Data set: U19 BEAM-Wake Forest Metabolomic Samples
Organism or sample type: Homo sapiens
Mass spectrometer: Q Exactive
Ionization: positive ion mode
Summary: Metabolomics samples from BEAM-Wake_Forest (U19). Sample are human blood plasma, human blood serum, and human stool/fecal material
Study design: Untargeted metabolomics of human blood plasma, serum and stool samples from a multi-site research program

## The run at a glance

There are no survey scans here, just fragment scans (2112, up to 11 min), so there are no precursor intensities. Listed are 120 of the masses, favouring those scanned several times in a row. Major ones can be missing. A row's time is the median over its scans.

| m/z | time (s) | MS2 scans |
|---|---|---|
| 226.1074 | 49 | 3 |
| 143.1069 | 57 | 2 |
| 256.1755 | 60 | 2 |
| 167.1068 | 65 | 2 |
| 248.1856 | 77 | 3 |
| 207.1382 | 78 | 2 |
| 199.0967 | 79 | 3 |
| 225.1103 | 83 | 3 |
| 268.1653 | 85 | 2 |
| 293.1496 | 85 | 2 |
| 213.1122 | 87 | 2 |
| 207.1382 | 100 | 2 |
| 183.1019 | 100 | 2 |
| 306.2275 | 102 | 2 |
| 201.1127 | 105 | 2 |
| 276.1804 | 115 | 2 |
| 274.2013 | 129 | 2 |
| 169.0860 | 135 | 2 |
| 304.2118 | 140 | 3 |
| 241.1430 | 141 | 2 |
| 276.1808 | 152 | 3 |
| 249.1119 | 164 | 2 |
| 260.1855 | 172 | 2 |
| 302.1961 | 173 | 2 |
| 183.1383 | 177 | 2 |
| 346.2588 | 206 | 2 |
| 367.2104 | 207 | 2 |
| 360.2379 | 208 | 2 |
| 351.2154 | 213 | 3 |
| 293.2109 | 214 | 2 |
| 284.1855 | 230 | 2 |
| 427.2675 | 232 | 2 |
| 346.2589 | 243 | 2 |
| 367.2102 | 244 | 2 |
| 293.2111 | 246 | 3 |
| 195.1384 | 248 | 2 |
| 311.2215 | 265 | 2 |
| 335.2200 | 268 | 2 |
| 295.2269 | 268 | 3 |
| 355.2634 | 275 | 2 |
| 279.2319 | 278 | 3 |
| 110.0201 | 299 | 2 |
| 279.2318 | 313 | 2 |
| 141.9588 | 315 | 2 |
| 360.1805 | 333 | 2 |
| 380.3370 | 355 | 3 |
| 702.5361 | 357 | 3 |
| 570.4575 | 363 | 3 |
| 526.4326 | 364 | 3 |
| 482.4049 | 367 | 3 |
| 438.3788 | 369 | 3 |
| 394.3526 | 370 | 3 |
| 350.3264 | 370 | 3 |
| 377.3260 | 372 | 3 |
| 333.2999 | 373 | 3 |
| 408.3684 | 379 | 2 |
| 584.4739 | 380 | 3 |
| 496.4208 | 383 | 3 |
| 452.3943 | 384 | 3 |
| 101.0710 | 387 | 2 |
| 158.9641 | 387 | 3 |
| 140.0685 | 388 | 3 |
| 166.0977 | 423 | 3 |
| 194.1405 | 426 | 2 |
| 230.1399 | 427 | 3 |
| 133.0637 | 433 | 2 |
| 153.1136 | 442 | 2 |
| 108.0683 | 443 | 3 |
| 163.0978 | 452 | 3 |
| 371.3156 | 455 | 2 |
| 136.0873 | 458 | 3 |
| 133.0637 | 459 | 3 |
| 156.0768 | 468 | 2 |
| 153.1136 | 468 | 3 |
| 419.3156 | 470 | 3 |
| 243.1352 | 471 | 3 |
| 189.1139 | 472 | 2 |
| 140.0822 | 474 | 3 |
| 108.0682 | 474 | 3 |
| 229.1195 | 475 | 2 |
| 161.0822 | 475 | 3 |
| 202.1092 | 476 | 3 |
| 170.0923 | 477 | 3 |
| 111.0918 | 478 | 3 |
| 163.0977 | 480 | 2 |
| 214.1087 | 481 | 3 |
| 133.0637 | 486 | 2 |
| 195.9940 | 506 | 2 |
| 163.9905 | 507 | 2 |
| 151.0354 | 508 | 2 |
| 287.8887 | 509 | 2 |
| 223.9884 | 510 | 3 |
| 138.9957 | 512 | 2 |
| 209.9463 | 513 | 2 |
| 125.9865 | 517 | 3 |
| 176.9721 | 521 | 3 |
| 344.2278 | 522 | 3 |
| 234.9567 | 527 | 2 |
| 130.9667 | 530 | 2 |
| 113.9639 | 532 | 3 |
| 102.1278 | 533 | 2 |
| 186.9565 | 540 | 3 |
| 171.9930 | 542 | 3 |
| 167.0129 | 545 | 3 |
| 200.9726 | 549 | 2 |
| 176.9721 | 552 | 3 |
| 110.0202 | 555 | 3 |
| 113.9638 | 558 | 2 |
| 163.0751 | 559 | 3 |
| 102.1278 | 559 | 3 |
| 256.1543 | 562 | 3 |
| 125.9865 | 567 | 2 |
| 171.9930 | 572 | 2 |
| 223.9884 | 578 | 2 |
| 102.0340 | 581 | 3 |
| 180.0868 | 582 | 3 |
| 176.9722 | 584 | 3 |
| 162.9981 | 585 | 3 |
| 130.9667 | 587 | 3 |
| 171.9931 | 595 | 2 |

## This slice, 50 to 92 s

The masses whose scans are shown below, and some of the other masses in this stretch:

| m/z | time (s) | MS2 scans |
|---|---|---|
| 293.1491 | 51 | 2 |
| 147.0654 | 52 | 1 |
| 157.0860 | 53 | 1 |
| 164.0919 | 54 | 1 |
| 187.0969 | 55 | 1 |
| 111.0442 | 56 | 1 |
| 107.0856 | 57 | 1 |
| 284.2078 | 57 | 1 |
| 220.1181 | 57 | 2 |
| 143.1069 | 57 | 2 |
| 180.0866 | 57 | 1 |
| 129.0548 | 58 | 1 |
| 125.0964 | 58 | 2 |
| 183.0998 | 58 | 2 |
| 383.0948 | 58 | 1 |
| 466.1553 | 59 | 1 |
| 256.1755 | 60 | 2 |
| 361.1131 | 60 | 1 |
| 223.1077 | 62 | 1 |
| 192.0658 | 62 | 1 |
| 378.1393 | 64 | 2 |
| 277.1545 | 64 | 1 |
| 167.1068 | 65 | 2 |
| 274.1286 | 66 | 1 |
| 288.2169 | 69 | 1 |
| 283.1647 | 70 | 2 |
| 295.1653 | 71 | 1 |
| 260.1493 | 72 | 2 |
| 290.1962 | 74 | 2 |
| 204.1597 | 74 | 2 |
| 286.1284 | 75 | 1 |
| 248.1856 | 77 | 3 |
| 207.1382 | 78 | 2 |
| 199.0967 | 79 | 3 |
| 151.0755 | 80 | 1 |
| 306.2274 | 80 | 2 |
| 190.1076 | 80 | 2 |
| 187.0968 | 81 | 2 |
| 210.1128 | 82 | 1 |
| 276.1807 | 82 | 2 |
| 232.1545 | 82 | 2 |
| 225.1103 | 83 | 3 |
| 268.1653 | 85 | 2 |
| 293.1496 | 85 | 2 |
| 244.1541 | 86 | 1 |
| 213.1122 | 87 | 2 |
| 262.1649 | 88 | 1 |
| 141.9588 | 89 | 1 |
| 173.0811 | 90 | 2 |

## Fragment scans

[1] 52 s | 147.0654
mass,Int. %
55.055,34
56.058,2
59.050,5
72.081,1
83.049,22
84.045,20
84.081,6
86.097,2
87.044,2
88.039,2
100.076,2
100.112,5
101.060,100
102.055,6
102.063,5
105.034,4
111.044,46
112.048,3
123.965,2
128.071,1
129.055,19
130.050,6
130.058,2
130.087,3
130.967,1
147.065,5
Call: Level 2: adipic acid | C6H10O4 | [M+H]+ | O=C(O)CCCCC(=O)O. Belongs to Fatty Acyls.
Peak formulas, by exact mass:
  m/z 55.055 C4H7+
  m/z 59.050 C3H7O+
  m/z 83.049 C5H7O+
  m/z 101.060 C5H9O2+
  m/z 111.044 C6H7O2+
  m/z 129.055 C6H9O3+
  m/z 147.065 C6H11O4+ precursor

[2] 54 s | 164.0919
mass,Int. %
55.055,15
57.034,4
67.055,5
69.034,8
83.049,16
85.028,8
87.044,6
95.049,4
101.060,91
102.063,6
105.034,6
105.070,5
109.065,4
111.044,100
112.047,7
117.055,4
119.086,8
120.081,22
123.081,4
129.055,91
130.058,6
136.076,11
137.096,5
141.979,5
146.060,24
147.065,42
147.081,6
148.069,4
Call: Comes out with scan 1, and together they fit one molecule, C6H10O4, as [M+H]+ there and [M+NH4]+ here. That would make the ion C6H14NO4+.
Peak formulas, by exact mass:
  m/z 55.055 C4H7+
  m/z 57.034 C3H5O+
  m/z 67.055 C5H7+
  m/z 69.034 C4H5O+
  m/z 83.049 C5H7O+
  m/z 85.028 C4H5O2+
  m/z 87.044 C4H7O2+
  m/z 101.060 C5H9O2+
  m/z 111.044 C6H7O2+
  m/z 129.055 C6H9O3+
  m/z 147.065 C6H11O4+

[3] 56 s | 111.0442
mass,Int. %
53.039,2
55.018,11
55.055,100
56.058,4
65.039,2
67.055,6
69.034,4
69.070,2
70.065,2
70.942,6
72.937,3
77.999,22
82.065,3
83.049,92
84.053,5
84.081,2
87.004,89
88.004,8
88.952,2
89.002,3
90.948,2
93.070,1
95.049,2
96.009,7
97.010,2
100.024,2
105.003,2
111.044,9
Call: Elutes with scan 1, and the two masses fit one molecule, C6H10O4, as [M+H]+ there and [M+H-2H2O]+ here. That would make the ion C6H7O2+.
Peak formulas, by exact mass:
  m/z 55.018 C3H3O+
  m/z 55.055 C4H7+
  m/z 67.055 C5H7+
  m/z 83.049 C5H7O+
  m/z 111.044 C6H7O2+ precursor

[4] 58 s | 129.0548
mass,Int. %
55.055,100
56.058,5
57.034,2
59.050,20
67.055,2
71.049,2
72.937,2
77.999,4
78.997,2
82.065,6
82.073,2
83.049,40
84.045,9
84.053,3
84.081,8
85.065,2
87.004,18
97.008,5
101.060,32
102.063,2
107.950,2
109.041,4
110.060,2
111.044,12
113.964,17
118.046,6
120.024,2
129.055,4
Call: Ion formula C6H9O3+; adduct and structure open. Possibly formed in the source. (p = 1.00).
Peak formulas, by exact mass:
  m/z 55.055 C4H7+
  m/z 59.050 C3H7O+
  m/z 83.049 C5H7O+
  m/z 101.060 C5H9O2+
  m/z 111.044 C6H7O2+
  m/z 129.055 C6H9O3+ precursor

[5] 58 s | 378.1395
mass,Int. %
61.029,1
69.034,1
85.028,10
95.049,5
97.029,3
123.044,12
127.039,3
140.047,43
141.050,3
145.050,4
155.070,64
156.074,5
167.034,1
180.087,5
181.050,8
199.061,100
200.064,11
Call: [M+NH4]+ of C15H20O10: Glucosyringic acid, COc1cc(C(=O)O)cc(OC)c1OC1OC(CO)C(O)C(O)C1O, or an isomer much like it. (p = 0.94). Likely class: Tannins.
Peak formulas, by exact mass:
  m/z 85.028 C4H5O2+
  m/z 95.049 C6H7O+
  m/z 123.044 C7H7O2+
  m/z 140.047 C7H8O3+•
  m/z 155.070 C8H11O3+
  m/z 180.087 C6H14NO5+
  m/z 181.050 C9H9O4+
  m/z 199.061 C9H11O5+
Chance of each structure for C15H20O10 [M+NH4]+:
  0.40 Glucosyringic acid, COc1cc(C(=O)O)cc(OC)c1OC1OC(CO)C(O)C(O)C1O
  0.12 Benzoic acid + 1O, 2MeO, O-Hex, COc1cc(C(=O)OC2OC(CO)C(O)C(O)C2O)cc(OC)c1O
  0.48 none of these

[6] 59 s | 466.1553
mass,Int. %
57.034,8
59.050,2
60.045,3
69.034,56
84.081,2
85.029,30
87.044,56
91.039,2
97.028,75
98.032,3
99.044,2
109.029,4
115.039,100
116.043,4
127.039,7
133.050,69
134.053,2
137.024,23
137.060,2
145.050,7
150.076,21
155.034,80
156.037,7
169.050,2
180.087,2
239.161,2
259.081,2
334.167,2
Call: Ion formula C18H28NO13+; adduct and structure open. (p = 1.00).
Peak formulas, by exact mass:
  m/z 57.034 C3H5O+
  m/z 69.034 C4H5O+
  m/z 85.029 C4H5O2+
  m/z 87.044 C4H7O2+
  m/z 97.028 C5H5O2+
  m/z 115.039 C5H7O3+
  m/z 127.039 C6H7O3+
  m/z 133.050 C5H9O4+
  m/z 137.024 C7H5O3+
  m/z 145.050 C6H9O4+
  m/z 150.076 C5H12NO4+
  m/z 155.034 C7H7O4+

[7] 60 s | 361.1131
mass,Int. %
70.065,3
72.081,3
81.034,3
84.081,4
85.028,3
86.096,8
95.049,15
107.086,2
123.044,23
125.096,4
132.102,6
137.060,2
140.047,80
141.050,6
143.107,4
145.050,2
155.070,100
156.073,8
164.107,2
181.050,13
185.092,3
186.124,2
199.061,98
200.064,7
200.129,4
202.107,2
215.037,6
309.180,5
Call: Elutes with scan 5, and the two masses fit one molecule, C15H20O10, as [M+NH4]+ there and [M+H]+ here. The ion is then C15H21O10+.
Peak formulas, by exact mass:
  m/z 95.049 C6H7O+
  m/z 123.044 C7H7O2+
  m/z 140.047 C7H8O3+•
  m/z 155.070 C8H11O3+
  m/z 181.050 C9H9O4+
  m/z 199.061 C9H11O5+
Chance of each structure for C15H20O10 [M+H]+:
  0.29 Benzoic acid + 1O, 2MeO, O-Hex, COc1cc(C(=O)OC2OC(CO)C(O)C(O)C2O)cc(OC)c1O
  0.13 Glucosyringic acid, COc1cc(C(=O)O)cc(OC)c1OC1OC(CO)C(O)C(O)C1O
  0.58 none of these

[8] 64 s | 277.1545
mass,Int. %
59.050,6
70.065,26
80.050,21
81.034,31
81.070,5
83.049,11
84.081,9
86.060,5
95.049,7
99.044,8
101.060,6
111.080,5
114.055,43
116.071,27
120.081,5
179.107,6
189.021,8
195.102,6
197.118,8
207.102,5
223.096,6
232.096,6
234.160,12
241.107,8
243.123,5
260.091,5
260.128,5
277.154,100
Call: Best ion formula, uncertain: C15H21N2O3+. (p = 0.61).
Peak formulas, by exact mass:
  m/z 59.050 C3H7O+
  m/z 70.065 C4H8N+
  m/z 80.050 C5H6N+
  m/z 81.034 C5H5O+
  m/z 81.070 C6H9+
  m/z 83.049 C5H7O+
  m/z 84.081 C5H10N+
  m/z 86.060 C4H8NO+
  m/z 95.049 C6H7O+
  m/z 99.044 C5H7O2+
  m/z 101.060 C5H9O2+
  m/z 111.080 C7H11O+
  m/z 114.055 C5H8NO2+
  m/z 116.071 C5H10NO2+
  m/z 120.081 C8H10N+
  m/z 179.107 C11H15O2+
  m/z 195.102 C11H15O3+
  m/z 197.118 C11H17O3+
  m/z 207.102 C12H15O3+
  m/z 232.096 C13H14NO3+
  m/z 260.128 C15H18NO3+
  m/z 277.154 C15H21N2O3+ precursor

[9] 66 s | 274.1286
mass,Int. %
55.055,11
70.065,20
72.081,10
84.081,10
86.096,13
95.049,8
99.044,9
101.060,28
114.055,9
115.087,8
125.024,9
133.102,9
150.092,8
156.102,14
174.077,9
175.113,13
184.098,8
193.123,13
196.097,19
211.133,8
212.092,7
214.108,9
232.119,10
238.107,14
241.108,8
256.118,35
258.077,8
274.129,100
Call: Ion formula C12H20NO6+; adduct and structure open. (p = 0.99).
Peak formulas, by exact mass:
  m/z 55.055 C4H7+
  m/z 70.065 C4H8N+
  m/z 72.081 C4H10N+
  m/z 84.081 C5H10N+
  m/z 86.096 C5H12N+
  m/z 95.049 C6H7O+
  m/z 99.044 C5H7O2+
  m/z 101.060 C5H9O2+
  m/z 114.055 C5H8NO2+
  m/z 125.024 C6H5O3+
  m/z 133.102 C10H13+
  m/z 150.092 C9H12NO+
  m/z 156.102 C8H14NO2+
  m/z 174.077 C7H12NO4+
  m/z 184.098 C9H14NO3+
  m/z 196.097 C10H14NO3+
  m/z 212.092 C10H14NO4+
  m/z 214.108 C10H16NO4+
  m/z 232.119 C10H18NO5+
  m/z 238.107 C12H16NO4+
  m/z 256.118 C12H18NO5+
  m/z 274.129 C12H20NO6+ precursor

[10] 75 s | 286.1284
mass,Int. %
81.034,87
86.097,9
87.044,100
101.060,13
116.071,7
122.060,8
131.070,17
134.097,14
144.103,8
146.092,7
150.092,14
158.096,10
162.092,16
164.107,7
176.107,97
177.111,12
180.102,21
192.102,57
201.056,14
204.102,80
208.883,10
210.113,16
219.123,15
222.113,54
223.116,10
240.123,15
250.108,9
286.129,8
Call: Likely formula C13H19NO6 ([M+H]+, ion C13H20NO6+). (p = 0.91).
Peak formulas, by exact mass:
  m/z 81.034 C5H5O+
  m/z 86.097 C5H12N+
  m/z 87.044 C4H7O2+
  m/z 101.060 C5H9O2+
  m/z 116.071 C5H10NO2+
  m/z 122.060 C7H8NO+
  m/z 131.070 C6H11O3+
  m/z 134.097 C9H12N+
  m/z 144.103 C7H14NO2+
  m/z 150.092 C9H12NO+
  m/z 158.096 C11H12N+
  m/z 162.092 C10H12NO+
  m/z 164.107 C10H14NO+
  m/z 176.107 C11H14NO+
  m/z 180.102 C10H14NO2+
  m/z 192.102 C11H14NO2+
  m/z 201.056 C12H9O3+
  m/z 204.102 C12H14NO2+
  m/z 210.113 C11H16NO3+
  m/z 219.123 C10H19O5+
  m/z 222.113 C12H16NO3+
  m/z 240.123 C12H18NO4+
  m/z 250.108 C13H16NO4+
  m/z 286.129 C13H20NO6+ precursor

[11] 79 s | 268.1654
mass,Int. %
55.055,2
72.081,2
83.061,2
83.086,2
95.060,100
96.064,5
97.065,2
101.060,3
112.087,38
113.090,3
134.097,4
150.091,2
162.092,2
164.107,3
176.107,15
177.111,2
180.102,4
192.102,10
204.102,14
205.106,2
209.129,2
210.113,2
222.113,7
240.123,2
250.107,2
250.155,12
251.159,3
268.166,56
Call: Likely formula C13H21N3O3 ([M+H]+, ion C13H22N3O3+). (p = 0.90). Likely class: Fatty Acyls.
Peak formulas, by exact mass:
  m/z 95.060 C5H7N2+
  m/z 112.087 C5H10N3+
  m/z 176.107 C11H14NO+
  m/z 192.102 C11H14NO2+
  m/z 204.102 C12H14NO2+
  m/z 222.113 C12H16NO3+
  m/z 250.155 C13H20N3O2+
  m/z 268.166 C13H22N3O3+ precursor
Chance of each structure for C13H21N3O3 [M+H]+:
  0.16 O=C(O)CCCCCCC(=O)NCCc1cnc[nH]1 (in silico)
  0.84 none of these

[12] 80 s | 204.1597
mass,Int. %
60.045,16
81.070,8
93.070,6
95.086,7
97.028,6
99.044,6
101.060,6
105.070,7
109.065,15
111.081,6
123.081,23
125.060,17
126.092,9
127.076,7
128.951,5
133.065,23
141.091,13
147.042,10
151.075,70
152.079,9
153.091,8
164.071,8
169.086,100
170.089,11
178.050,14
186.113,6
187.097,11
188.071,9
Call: Ion formula C10H22NO3+; adduct and structure open. A better scan would help confirm this. Much of the strong signal is not assigned to this ion.

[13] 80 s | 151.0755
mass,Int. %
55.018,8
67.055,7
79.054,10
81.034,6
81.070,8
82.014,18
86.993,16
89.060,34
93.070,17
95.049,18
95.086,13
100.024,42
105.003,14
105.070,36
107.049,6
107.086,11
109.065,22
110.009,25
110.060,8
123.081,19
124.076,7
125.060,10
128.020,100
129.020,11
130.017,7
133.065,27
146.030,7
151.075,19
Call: Likely formula C9H10O2 ([M+H]+, ion C9H11O2+).

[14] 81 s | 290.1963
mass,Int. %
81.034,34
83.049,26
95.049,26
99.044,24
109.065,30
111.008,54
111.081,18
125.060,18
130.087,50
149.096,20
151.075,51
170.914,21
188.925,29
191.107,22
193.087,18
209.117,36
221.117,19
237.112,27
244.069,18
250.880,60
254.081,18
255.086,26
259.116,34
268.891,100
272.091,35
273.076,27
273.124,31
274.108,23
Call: Best ion formula, uncertain: C14H28NO5+. A better scan would help confirm this.

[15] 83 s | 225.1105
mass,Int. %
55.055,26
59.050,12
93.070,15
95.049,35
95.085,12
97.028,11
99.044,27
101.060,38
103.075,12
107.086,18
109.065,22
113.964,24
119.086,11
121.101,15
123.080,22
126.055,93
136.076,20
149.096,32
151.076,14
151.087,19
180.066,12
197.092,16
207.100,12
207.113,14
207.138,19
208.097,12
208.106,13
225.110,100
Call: Likely formula C10H18O4 ([M+Na]+, ion C10H18NaO4+). A better scan would help confirm this. (p = 0.72).
Peak formulas, by exact mass:
  m/z 55.055 C4H7+
  m/z 59.050 C3H7O+
  m/z 93.070 C7H9+
  m/z 95.049 C6H7O+
  m/z 95.085 C7H11+
  m/z 97.028 C5H5O2+
  m/z 99.044 C5H7O2+
  m/z 101.060 C5H9O2+
  m/z 103.075 C5H11O2+
  m/z 107.086 C8H11+
  m/z 109.065 C7H9O+
  m/z 119.086 C9H11+
  m/z 121.101 C9H13+
  m/z 123.080 C8H11O+
  m/z 149.096 C10H13O+
  m/z 151.076 C9H11O2+
  m/z 207.100 C10H16NaO3+
  m/z 225.110 C10H18NaO4+ precursor

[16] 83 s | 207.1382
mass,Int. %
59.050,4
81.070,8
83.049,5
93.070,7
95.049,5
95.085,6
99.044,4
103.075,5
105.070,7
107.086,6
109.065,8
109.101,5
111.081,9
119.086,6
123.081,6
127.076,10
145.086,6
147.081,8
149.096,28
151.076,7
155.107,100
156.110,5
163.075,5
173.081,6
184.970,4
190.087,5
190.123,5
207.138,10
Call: Likely formula C13H18O2 ([M+H]+, ion C13H19O2+). (p = 0.88).
Peak formulas, by exact mass:
  m/z 59.050 C3H7O+
  m/z 81.070 C6H9+
  m/z 83.049 C5H7O+
  m/z 93.070 C7H9+
  m/z 95.049 C6H7O+
  m/z 95.085 C7H11+
  m/z 99.044 C5H7O2+
  m/z 103.075 C5H11O2+
  m/z 105.070 C8H9+
  m/z 107.086 C8H11+
  m/z 109.065 C7H9O+
  m/z 109.101 C8H13+
  m/z 111.081 C7H11O+
  m/z 119.086 C9H11+
  m/z 123.081 C8H11O+
  m/z 127.076 C7H11O2+
  m/z 147.081 C10H11O+
  m/z 149.096 C10H13O+
  m/z 151.076 C9H11O2+
  m/z 155.107 C9H15O2+
  m/z 163.075 C10H11O2+
  m/z 207.138 C13H19O2+ precursor

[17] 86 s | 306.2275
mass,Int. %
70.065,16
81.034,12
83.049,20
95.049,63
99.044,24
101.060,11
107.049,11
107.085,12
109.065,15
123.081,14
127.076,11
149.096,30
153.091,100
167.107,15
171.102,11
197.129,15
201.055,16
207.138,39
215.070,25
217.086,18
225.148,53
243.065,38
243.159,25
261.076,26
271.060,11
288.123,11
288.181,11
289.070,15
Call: Best ion formula, uncertain: C15H32NO5+. (p = 0.56).
Peak formulas, by exact mass:
  m/z 81.034 C5H5O+
  m/z 83.049 C5H7O+
  m/z 95.049 C6H7O+
  m/z 99.044 C5H7O2+
  m/z 101.060 C5H9O2+
  m/z 107.049 C7H7O+
  m/z 107.085 C8H11+
  m/z 109.065 C7H9O+
  m/z 123.081 C8H11O+
  m/z 127.076 C7H11O2+
  m/z 149.096 C10H13O+
  m/z 153.091 C9H13O2+
  m/z 167.107 C10H15O2+
  m/z 207.138 C13H19O2+
  m/z 225.148 C13H21O3+
  m/z 243.159 C13H23O4+

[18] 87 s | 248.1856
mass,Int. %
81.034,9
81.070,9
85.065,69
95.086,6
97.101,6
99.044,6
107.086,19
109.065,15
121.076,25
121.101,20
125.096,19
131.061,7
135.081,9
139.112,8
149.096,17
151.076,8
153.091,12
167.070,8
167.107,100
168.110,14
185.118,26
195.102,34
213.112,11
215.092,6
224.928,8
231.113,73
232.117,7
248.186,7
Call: Best ion formula, uncertain: C12H26NO4+. (p = 0.65).
Peak formulas, by exact mass:
  m/z 81.034 C5H5O+
  m/z 81.070 C6H9+
  m/z 85.065 C5H9O+
  m/z 95.086 C7H11+
  m/z 97.101 C7H13+
  m/z 99.044 C5H7O2+
  m/z 107.086 C8H11+
  m/z 109.065 C7H9O+
  m/z 121.101 C9H13+
  m/z 125.096 C8H13O+
  m/z 135.081 C9H11O+
  m/z 139.112 C9H15O+
  m/z 149.096 C10H13O+
  m/z 153.091 C9H13O2+
  m/z 167.107 C10H15O2+
  m/z 185.118 C10H17O3+
  m/z 248.186 C12H26NO4+ precursor

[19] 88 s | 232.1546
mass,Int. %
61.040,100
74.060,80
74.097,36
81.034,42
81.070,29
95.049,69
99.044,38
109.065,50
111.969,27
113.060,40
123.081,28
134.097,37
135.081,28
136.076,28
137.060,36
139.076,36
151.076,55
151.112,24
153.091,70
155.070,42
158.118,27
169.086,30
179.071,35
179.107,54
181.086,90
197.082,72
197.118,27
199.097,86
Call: Ion formula C11H22NO4+; adduct and structure open. A better scan would help confirm this. (p = 0.93).
Peak formulas, by exact mass:
  m/z 74.060 C3H8NO+
  m/z 74.097 C4H12N+
  m/z 81.034 C5H5O+
  m/z 81.070 C6H9+
  m/z 95.049 C6H7O+
  m/z 99.044 C5H7O2+
  m/z 109.065 C7H9O+
  m/z 113.060 C6H9O2+
  m/z 123.081 C8H11O+
  m/z 134.097 C9H12N+
  m/z 135.081 C9H11O+
  m/z 136.076 C8H10NO+
  m/z 137.060 C8H9O2+
  m/z 139.076 C8H11O2+
  m/z 151.076 C9H11O2+
  m/z 151.112 C10H15O+
  m/z 153.091 C9H13O2+
  m/z 155.070 C8H11O3+
  m/z 158.118 C8H16NO2+
  m/z 169.086 C9H13O3+
  m/z 179.107 C11H15O2+
  m/z 197.118 C11H17O3+

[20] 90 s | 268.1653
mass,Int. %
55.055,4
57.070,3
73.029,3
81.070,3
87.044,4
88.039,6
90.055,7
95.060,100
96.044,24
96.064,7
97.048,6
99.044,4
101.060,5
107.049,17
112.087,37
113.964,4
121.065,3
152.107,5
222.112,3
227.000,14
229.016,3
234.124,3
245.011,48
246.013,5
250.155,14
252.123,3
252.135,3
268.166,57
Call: Likely formula C13H21N3O3 ([M+H]+, ion C13H22N3O3+). (p = 0.78).
Peak formulas, by exact mass:
  m/z 55.055 C4H7+
  m/z 88.039 C3H6NO2+
  m/z 90.055 C3H8NO2+
  m/z 95.060 C5H7N2+
  m/z 96.044 C5H6NO+
  m/z 99.044 C5H7O2+
  m/z 101.060 C5H9O2+
  m/z 107.049 C7H7O+
  m/z 112.087 C5H10N3+
  m/z 152.107 C9H14NO+
  m/z 250.155 C13H20N3O2+
  m/z 268.166 C13H22N3O3+ precursor
Chance of each structure for C13H21N3O3 [M+H]+:
  0.11 O=C(O)CCCCCCC(=O)NCCc1cnc[nH]1 (in silico)
  0.89 none of these

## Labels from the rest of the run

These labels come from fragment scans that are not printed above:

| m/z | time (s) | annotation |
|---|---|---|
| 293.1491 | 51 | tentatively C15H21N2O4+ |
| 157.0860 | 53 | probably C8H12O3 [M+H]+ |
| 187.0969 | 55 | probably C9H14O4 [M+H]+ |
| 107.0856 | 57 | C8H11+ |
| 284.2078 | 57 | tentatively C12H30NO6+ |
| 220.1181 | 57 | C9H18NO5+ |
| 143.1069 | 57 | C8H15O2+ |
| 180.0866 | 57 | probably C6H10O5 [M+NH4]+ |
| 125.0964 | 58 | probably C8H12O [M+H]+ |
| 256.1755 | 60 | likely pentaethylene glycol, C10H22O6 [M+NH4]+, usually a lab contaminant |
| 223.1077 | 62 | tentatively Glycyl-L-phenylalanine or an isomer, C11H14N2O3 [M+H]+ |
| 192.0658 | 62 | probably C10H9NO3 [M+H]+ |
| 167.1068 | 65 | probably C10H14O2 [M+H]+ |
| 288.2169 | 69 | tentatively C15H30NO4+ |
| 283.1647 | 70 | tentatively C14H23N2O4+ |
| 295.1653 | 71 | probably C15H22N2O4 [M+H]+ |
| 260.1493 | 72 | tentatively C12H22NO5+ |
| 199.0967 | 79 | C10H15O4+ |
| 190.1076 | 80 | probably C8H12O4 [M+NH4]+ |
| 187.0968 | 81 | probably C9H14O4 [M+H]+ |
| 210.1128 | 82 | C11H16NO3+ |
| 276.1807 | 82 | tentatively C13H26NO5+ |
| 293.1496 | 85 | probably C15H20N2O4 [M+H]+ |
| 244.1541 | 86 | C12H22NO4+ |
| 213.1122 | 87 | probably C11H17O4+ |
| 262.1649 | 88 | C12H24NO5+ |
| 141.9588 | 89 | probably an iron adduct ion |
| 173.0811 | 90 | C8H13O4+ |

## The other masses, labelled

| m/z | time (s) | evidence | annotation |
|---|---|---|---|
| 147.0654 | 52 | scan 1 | putatively adipic acid, C6H10O4 [M+H]+ |
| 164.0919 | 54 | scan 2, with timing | probably [M+NH4]+ of the molecule that gives 147.0654 (putatively adipic acid) |
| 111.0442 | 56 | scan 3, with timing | probably [M+H-2H2O]+ of the molecule that gives 147.0654 (putatively adipic acid) |
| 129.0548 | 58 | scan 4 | C6H9O3+ |
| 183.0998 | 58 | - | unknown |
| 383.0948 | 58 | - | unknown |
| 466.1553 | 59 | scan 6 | C18H28NO13+ |
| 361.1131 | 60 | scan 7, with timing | probably [M+H]+ of the molecule that gives 378.1393 (Glucosyringic acid or an isomer) |
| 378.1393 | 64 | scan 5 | Glucosyringic acid or an isomer, C15H20O10 [M+NH4]+ |
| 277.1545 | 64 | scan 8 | tentatively C15H21N2O3+ |
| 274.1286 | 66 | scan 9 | C12H20NO6+ |
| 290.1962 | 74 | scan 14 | tentatively C14H28NO5+ |
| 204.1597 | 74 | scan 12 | probably C10H22NO3+ (the spectrum may be mixed) |
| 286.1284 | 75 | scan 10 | probably C13H19NO6 [M+H]+ |
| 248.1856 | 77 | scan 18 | tentatively C12H26NO4+ |
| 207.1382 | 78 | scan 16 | probably C13H18O2 [M+H]+ |
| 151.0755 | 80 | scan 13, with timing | probably [M+H-2H2O]+ of the molecule that gives 187.0968 (C9H14O4) |
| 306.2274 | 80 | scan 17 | tentatively C15H32NO5+ |
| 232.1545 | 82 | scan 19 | probably C11H22NO4+ |
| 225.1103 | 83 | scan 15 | probably C10H18O4 [M+Na]+ |
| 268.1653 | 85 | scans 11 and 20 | probably C13H21N3O3 [M+H]+ |

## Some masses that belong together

- At 52 s, 3 masses probably come from one molecule, putatively adipic acid (C6H10O4): 147.0654 [M+H]+, 164.0919 [M+NH4]+ and 111.0442 [M+H-2H2O]+.
- At 64 s, 2 masses probably come from one molecule, Glucosyringic acid or an isomer (C15H20O10): 378.1393 [M+NH4]+ and 361.1131 [M+H]+.
- At 81 s, 2 masses probably come from one molecule, C9H14O4: 187.0968 [M+H]+ and 151.0755 [M+H-2H2O]+.